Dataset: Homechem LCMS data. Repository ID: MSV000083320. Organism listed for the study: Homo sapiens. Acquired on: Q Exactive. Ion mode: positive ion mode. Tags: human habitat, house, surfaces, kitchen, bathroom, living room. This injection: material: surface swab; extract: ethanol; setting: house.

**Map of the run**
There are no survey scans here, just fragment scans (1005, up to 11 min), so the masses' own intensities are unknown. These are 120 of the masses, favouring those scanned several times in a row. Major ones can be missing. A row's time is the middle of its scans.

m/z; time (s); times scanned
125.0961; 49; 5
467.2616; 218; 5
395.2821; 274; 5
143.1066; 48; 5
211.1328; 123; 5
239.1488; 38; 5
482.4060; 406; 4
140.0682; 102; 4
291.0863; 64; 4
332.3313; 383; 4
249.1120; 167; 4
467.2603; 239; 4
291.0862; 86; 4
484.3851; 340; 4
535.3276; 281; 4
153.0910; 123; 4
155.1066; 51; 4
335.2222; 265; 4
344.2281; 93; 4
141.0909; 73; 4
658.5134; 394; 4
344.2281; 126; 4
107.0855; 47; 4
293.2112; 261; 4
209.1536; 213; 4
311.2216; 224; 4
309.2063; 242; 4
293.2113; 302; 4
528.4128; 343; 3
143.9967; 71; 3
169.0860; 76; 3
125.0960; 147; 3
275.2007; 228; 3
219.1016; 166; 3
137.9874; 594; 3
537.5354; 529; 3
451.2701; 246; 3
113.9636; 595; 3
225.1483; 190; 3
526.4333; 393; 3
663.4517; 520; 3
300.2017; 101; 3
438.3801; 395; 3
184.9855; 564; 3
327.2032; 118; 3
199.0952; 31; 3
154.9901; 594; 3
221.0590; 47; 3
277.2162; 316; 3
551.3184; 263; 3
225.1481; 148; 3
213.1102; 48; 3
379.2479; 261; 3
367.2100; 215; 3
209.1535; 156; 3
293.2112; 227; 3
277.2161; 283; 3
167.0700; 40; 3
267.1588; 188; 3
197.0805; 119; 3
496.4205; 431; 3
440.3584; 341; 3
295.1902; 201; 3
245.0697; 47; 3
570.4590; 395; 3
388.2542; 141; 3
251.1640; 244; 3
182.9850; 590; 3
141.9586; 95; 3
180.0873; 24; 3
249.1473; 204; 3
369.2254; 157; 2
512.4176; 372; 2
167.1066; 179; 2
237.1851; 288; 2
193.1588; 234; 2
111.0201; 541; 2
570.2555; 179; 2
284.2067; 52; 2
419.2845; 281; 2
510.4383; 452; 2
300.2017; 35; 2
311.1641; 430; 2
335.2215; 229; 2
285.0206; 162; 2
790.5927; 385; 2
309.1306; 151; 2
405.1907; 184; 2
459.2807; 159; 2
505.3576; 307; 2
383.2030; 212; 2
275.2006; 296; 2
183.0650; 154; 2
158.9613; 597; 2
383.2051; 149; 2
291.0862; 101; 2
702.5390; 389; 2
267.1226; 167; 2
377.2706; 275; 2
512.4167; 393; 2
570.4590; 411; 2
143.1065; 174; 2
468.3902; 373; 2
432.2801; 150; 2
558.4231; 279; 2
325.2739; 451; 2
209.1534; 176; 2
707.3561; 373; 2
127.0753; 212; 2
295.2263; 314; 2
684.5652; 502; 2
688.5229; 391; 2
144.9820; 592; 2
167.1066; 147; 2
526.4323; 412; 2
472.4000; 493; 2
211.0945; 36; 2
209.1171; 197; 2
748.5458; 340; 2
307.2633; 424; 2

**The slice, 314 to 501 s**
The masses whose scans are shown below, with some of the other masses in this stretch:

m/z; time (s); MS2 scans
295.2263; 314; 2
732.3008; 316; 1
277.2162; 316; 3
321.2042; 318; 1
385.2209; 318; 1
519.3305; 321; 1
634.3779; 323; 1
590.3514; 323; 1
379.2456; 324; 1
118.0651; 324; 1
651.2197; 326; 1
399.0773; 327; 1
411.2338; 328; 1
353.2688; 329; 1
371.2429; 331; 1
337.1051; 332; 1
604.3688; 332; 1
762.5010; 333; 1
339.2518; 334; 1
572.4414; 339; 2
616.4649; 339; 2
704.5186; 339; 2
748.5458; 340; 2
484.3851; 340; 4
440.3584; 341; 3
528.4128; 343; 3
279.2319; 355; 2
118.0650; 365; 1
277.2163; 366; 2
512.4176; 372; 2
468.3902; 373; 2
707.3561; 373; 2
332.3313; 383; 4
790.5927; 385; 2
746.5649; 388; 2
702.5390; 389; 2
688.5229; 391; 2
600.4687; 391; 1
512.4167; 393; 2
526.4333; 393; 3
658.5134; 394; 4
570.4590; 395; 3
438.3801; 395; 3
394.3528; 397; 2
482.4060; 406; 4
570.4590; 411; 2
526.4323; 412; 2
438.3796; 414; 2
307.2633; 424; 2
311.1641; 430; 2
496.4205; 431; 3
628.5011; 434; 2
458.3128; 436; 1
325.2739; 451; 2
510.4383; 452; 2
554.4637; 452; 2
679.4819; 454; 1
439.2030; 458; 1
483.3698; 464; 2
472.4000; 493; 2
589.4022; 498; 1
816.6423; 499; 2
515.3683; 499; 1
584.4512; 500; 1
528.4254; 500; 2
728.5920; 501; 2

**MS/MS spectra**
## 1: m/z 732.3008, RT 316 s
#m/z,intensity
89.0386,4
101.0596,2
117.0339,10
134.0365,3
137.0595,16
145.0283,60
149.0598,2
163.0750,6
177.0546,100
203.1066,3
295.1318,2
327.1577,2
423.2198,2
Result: [M+NH4]+ of C40H42O12; best candidate, uncertain: COc1cc(C=CC(=O)OCC(Cc2ccc(O)c(OC)c2)C(COC(=O)C=Cc2ccc(O)c(OC)c2)Cc2ccc(O)c(OC)c2)ccc1O. (p = 0.65). Likely class: Dibenzylbutane lignans.
Possible structures for C40H42O12 [M+NH4]+ (probability):
- COc1cc(C=CC(=O)OCC(Cc2ccc(O)c(OC)c2)C(COC(=O)C=Cc2ccc(O)c(OC)c2)Cc2ccc(O)c(OC)c2)ccc1O 65%
- COc1ccc(C=CC(=O)OCC(Cc2ccc(O)c(OC)c2)C(COC(=O)C=Cc2ccc(O)c(OC)c2)Cc2ccc(O)c(OC)c2)cc1O 7%
- something else 28%
Annotated peaks:
- 177.0546: C10H9O3+
- 163.0750: C10H11O2+
- 145.0283: C9H5O2+
- 137.0595: C8H9O2+
- 117.0339: C8H5O+
- 89.0386: C7H5+

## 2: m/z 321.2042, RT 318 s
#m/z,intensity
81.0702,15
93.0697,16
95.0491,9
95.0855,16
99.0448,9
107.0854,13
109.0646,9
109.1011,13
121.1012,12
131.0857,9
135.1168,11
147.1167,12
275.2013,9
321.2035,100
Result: Best ion formula, uncertain: C17H30NaO4+. This ion alone may not settle the call. (p = 0.80).
Annotated peaks:
- 321.2035: precursor
- 147.1167: C11H15+
- 135.1168: C10H15+
- 131.0857: C10H11+
- 121.1012: C9H13+
- 109.1011: C8H13+
- 109.0646: C7H9O+
- 107.0854: C8H11+
- 99.0448: C5H7O2+
- 95.0855: C7H11+
- 95.0491: C6H7O+
- 93.0697: C7H9+
- 81.0702: C6H9+

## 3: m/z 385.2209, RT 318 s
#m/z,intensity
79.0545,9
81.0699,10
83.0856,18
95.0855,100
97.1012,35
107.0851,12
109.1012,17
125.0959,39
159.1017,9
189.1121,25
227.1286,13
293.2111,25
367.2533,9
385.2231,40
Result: Small ions: 159.1017 C8H15O3+, 125.0959 C8H13O+, 109.1012 C8H13+, 107.0851 C8H11+, 97.1012 C7H13+, 95.0855 C7H11+, 83.0856 C6H11+, 81.0699 C6H9+, 79.0545 C6H7+. Tentative formulas, best first: C20H33O7+ 0.21. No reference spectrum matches.

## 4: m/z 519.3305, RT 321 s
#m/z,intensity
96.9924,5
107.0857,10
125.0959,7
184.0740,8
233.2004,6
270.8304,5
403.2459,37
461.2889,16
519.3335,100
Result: Small ions: 125.0959 C8H13O+, 107.0857 C8H11+. No confident formula. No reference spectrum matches.

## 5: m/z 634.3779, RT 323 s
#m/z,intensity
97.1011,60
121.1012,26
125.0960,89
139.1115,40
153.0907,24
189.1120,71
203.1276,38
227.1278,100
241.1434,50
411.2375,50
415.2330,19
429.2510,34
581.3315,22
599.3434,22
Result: Best ion formula, uncertain: C31H56NO12+.
Annotated peaks:
- 599.3434: C31H51O11+
- 581.3315: C31H49O10+
- 415.2330: C21H35O8+
- 411.2375: C22H35O7+
- 241.1434: C13H21O4+
- 227.1278: C12H19O4+
- 203.1276: C10H19O4+
- 189.1120: C9H17O4+
- 153.0907: C9H13O2+
- 139.1115: C9H15O+
- 125.0960: C8H13O+
- 121.1012: C9H13+
- 97.1011: C7H13+

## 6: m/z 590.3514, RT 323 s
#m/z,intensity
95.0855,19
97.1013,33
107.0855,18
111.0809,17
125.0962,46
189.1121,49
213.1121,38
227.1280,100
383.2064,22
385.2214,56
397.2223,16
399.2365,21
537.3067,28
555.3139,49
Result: Neutral losses: H2O + NH3 to 555.3139. Small ions: 125.0962 C8H13O+, 111.0809 C7H11O+, 107.0855 C8H11+, 97.1013 C7H13+, 95.0855 C7H11+. Tentative formulas, best first: C29H52NO11+ 0.13. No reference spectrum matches.

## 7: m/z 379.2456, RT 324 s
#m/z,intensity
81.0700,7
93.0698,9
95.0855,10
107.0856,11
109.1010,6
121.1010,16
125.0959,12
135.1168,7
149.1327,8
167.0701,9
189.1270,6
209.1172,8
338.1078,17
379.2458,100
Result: Likely formula C20H36O5 ([M+Na]+, ion C20H36NaO5+). This ion alone may not settle the call. (p = 0.72).
Annotated peaks:
- 379.2458: precursor
- 209.1172: C12H17O3+
- 189.1270: C13H17O+
- 167.0701: C9H11O3+
- 149.1327: C11H17+
- 135.1168: C10H15+
- 125.0959: C8H13O+
- 121.1010: C9H13+
- 109.1010: C8H13+
- 107.0856: C8H11+
- 95.0855: C7H11+
- 93.0698: C7H9+
- 81.0700: C6H9+

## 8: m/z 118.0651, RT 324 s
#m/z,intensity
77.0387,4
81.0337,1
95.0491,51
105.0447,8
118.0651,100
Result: Best ion formula, uncertain: C8H8N+.

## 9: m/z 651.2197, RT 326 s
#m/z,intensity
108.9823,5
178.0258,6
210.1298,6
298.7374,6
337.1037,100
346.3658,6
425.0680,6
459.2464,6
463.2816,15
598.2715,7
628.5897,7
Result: Best ion formula, uncertain: C36H36NaO10+. (p = 0.58).
Annotated peaks:
- 337.1037: C18H18NaO5+

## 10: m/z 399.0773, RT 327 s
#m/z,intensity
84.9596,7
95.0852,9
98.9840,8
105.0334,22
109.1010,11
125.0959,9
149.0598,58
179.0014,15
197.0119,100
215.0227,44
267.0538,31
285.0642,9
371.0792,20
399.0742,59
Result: Small ions: 125.0959 C8H13O+, 109.1010 C8H13+, 95.0852 C7H11+. No confident formula. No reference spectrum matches.

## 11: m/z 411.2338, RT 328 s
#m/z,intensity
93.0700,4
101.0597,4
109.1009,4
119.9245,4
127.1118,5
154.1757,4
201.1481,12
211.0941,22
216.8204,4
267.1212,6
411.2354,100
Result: Best ion formula, uncertain: C20H36NaO7+.
Annotated peaks:
- 411.2354: precursor
- 267.1212: C12H20NaO5+
- 211.0941: C9H16NaO4+
- 201.1481: C11H21O3+
- 127.1118: C8H15O+
- 109.1009: C8H13+
- 101.0597: C5H9O2+
- 93.0700: C7H9+

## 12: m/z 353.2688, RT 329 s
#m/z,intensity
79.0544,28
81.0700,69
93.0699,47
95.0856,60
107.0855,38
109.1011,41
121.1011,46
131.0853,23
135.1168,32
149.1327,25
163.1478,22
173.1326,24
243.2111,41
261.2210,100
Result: Tentatively the lipid MG 18:3 (C21H36O4, [M+H]+). (p = 0.57).
Annotated peaks:
- 261.2210: C18H29O+
- 243.2111: C18H27+
- 173.1326: C13H17+
- 163.1478: C12H19+
- 149.1327: C11H17+
- 135.1168: C10H15+
- 131.0853: C10H11+
- 121.1011: C9H13+
- 109.1011: C8H13+
- 107.0855: C8H11+
- 95.0856: C7H11+
- 93.0699: C7H9+
- 81.0700: C6H9+
- 79.0544: C6H7+

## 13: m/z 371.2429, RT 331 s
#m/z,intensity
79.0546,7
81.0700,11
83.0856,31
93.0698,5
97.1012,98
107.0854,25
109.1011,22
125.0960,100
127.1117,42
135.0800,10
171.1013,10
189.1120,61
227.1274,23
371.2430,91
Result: Likely formula C20H34O6 ([M+H]+, ion C20H35O6+). (p = 0.80).
Annotated peaks:
- 371.2430: precursor
- 227.1274: C12H19O4+
- 189.1120: C9H17O4+
- 171.1013: C9H15O3+
- 135.0800: C9H11O+
- 127.1117: C8H15O+
- 125.0960: C8H13O+
- 109.1011: C8H13+
- 107.0854: C8H11+
- 97.1012: C7H13+
- 93.0698: C7H9+
- 83.0856: C6H11+
- 81.0700: C6H9+
- 79.0546: C6H7+

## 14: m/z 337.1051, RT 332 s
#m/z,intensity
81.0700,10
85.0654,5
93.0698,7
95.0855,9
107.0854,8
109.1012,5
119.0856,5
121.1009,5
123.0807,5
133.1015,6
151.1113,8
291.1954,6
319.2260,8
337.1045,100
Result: Best ion formula, uncertain: C18H18NaO5+. This scan alone may not settle the call. (p = 0.86).
Annotated peaks:
- 337.1045: precursor
- 151.1113: C10H15O+
- 133.1015: C10H13+
- 123.0807: C8H11O+
- 121.1009: C9H13+
- 119.0856: C9H11+
- 109.1012: C8H13+
- 107.0854: C8H11+
- 95.0855: C7H11+
- 93.0698: C7H9+
- 85.0654: C5H9O+
- 81.0700: C6H9+

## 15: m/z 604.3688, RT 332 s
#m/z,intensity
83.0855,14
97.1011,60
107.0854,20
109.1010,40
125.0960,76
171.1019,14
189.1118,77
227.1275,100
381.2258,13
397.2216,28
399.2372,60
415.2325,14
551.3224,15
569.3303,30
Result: Best ion formula, uncertain: C30H54NO11+.
Annotated peaks:
- 569.3303: C30H49O10+
- 551.3224: C30H47O9+
- 415.2325: C21H35O8+
- 399.2372: C21H35O7+
- 397.2216: C21H33O7+
- 227.1275: C12H19O4+
- 189.1118: C9H17O4+
- 171.1019: C9H15O3+
- 125.0960: C8H13O+
- 109.1010: C8H13+
- 107.0854: C8H11+
- 97.1011: C7H13+
- 83.0855: C6H11+

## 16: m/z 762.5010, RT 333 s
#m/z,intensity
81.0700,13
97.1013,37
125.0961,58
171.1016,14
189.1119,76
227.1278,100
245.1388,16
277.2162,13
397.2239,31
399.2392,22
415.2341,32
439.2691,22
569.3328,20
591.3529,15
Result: Best ion formula, uncertain: C39H72NO13+. (p = 0.75).
Annotated peaks:
- 439.2691: C24H39O7+
- 415.2341: C24H33NO5+•
- 399.2392: C24H33NO4+•
- 397.2239: C24H31NO4+•
- 277.2162: C18H29O2+
- 245.1388: C12H21O5+
- 227.1278: C12H19O4+
- 189.1119: C9H17O4+
- 171.1016: C9H15O3+
- 125.0961: C8H13O+
- 97.1013: C7H13+
- 81.0700: C6H9+

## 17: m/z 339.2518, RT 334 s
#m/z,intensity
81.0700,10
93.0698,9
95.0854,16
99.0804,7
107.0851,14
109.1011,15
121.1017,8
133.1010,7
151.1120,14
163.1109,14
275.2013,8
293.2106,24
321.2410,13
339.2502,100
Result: Neutral losses: H2O to 321.2410, C2H6O to 293.2106. Tentative formulas, best first: C20H35O4+ 0.87. If C20H35O4+: assigned ions: 293.2106 C18H29O3+, 275.2013 C18H27O2+, 163.1109 C11H15O+, 151.1120 C10H15O+, 133.1010 C10H13+, 121.1017 C9H13+, 109.1011 C8H13+, 107.0851 C8H11+, 99.0804 C6H11O+, 95.0854 C7H11+, 93.0698 C7H9+, 81.0700 C6H9+. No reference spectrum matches.

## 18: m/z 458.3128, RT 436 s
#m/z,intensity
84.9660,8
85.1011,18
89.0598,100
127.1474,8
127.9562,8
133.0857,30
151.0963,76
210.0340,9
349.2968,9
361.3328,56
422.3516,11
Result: [M+NH4]+ of C21H44O7S; a weak lead is 2-[2-(2-pentadecoxyethoxy)ethoxy]ethyl hydrogen sulfate, CCCCCCCCCCCCCCCOCCOCCOCCOS(=O)(=O)O or something close to it. (p = 0.69). Likely class: Organic sulfuric acids and derivatives.
Annotated peaks:
- 151.0963: C6H15O4+
- 133.0857: C6H13O3+
- 127.1474: C9H19+
- 89.0598: C4H9O2+
- 85.1011: C6H13+

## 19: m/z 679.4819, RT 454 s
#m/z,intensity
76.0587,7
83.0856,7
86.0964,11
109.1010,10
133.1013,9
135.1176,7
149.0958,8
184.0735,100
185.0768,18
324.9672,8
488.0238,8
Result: Tentatively the lipid SM 33:6;O2 (C38H67N2O6P, [M+H]+). (p = 0.67).
Annotated peaks:
- 184.0735: C5H15NO4P+
- 149.0958: C10H13O+
- 135.1176: C10H15+
- 133.1013: C10H13+
- 109.1010: C8H13+
- 86.0964: C5H12N+
- 83.0856: C6H11+

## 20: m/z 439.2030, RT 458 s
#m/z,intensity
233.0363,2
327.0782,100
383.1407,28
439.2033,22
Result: Likely formula C26H31O4P ([M+H]+, ion C26H32O4P+). (p = 0.76).
Annotated peaks:
- 439.2033: precursor
- 383.1407: C22H24O4P+
- 327.0782: C18H16O4P+

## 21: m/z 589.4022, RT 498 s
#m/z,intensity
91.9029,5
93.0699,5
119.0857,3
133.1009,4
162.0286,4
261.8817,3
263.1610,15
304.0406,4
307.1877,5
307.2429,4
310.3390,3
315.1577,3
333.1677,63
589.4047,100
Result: Small ions: 133.1009 C10H13+, 93.0699 C7H9+. No confident formula. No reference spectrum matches.

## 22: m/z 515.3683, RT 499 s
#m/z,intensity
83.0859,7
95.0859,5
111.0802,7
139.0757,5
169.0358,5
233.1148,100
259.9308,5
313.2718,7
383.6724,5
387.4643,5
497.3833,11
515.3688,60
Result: Best ion formula, uncertain: C30H52NaO5+. This scan alone may not settle the call. (p = 0.72).
Annotated peaks:
- 515.3688: precursor
- 233.1148: C12H18NaO3+
- 139.0757: C8H11O2+
- 111.0802: C7H11O+
- 95.0859: C7H11+
- 83.0859: C6H11+

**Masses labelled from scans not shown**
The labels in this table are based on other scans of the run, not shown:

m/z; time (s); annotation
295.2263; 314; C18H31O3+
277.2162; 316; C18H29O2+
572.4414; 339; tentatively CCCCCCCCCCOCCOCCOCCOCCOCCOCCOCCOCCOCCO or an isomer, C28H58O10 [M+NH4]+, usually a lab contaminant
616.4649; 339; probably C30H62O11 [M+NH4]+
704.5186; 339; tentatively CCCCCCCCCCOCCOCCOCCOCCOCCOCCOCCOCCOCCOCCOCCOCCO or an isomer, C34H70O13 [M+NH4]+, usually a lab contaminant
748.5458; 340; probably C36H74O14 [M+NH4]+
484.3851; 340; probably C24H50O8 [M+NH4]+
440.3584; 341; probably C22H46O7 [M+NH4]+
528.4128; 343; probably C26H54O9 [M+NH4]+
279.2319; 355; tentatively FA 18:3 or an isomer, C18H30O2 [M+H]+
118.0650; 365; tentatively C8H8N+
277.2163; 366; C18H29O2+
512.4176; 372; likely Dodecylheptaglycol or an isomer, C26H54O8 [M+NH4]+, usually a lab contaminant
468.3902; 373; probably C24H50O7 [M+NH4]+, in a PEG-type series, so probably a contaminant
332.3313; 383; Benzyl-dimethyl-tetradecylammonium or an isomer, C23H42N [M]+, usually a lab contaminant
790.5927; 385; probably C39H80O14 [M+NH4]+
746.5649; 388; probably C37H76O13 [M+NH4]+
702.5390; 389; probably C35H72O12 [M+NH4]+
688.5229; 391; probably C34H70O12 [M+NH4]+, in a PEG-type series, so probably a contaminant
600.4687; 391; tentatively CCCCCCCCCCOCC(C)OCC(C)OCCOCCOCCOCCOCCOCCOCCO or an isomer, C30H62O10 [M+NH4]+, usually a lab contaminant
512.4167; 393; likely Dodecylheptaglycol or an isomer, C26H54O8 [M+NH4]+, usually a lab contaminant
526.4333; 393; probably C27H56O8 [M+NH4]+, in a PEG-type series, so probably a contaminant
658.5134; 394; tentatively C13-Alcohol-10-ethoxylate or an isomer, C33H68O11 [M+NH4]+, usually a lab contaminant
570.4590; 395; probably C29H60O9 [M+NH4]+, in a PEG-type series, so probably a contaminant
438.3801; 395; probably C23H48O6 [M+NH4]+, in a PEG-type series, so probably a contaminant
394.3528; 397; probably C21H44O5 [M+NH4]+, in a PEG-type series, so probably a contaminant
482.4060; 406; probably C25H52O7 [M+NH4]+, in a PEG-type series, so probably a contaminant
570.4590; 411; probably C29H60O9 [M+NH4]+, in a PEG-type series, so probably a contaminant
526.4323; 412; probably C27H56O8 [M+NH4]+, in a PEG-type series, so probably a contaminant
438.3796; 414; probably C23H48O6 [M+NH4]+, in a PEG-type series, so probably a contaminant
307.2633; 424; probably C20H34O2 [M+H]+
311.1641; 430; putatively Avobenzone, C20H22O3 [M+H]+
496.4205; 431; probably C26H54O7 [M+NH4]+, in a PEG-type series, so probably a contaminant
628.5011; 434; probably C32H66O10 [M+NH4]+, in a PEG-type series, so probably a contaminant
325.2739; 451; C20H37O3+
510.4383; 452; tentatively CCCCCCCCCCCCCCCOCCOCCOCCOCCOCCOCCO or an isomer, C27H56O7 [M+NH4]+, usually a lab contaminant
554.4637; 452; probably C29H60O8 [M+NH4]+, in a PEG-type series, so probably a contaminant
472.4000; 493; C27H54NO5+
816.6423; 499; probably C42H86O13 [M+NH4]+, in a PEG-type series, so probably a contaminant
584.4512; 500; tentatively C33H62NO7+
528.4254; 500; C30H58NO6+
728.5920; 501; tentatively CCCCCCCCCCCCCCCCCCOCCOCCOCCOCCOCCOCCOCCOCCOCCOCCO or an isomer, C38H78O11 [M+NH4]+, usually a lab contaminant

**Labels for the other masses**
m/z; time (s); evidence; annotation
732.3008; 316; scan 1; tentatively COc1cc(C=CC(=O)OCC(Cc2ccc(O)c(OC)c2)C(COC(=O)C=Cc2ccc(O)c(OC)c2)Cc2ccc(O)c(OC)c2)ccc1O, C40H42O12 [M+NH4]+
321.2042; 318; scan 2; tentatively C17H30NaO4+
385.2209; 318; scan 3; unknown
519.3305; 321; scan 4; unknown
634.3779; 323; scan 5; tentatively C31H56NO12+
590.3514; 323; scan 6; unknown
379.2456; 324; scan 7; probably C20H36O5 [M+Na]+
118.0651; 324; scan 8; tentatively C8H8N+
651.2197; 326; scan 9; tentatively C36H36NaO10+
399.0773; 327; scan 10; unknown
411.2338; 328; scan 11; tentatively C20H36NaO7+
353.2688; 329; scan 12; tentatively MG 18:3, C21H36O4 [M+H]+
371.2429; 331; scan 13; probably C20H34O6 [M+H]+
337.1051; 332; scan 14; tentatively C18H18NaO5+
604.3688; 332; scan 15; tentatively C30H54NO11+
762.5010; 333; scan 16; tentatively C39H72NO13+
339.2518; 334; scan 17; unknown
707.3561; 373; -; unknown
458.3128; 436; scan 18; tentatively 2-[2-(2-pentadecoxyethoxy)ethoxy]ethyl hydrogen sulfate or an isomer, C21H44O7S [M+NH4]+, usually a lab contaminant
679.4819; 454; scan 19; tentatively SM 33:6;O2, C38H67N2O6P [M+H]+
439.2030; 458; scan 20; probably C26H31O4P [M+H]+
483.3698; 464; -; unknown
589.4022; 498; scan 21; unknown
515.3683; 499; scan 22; tentatively C30H52NaO5+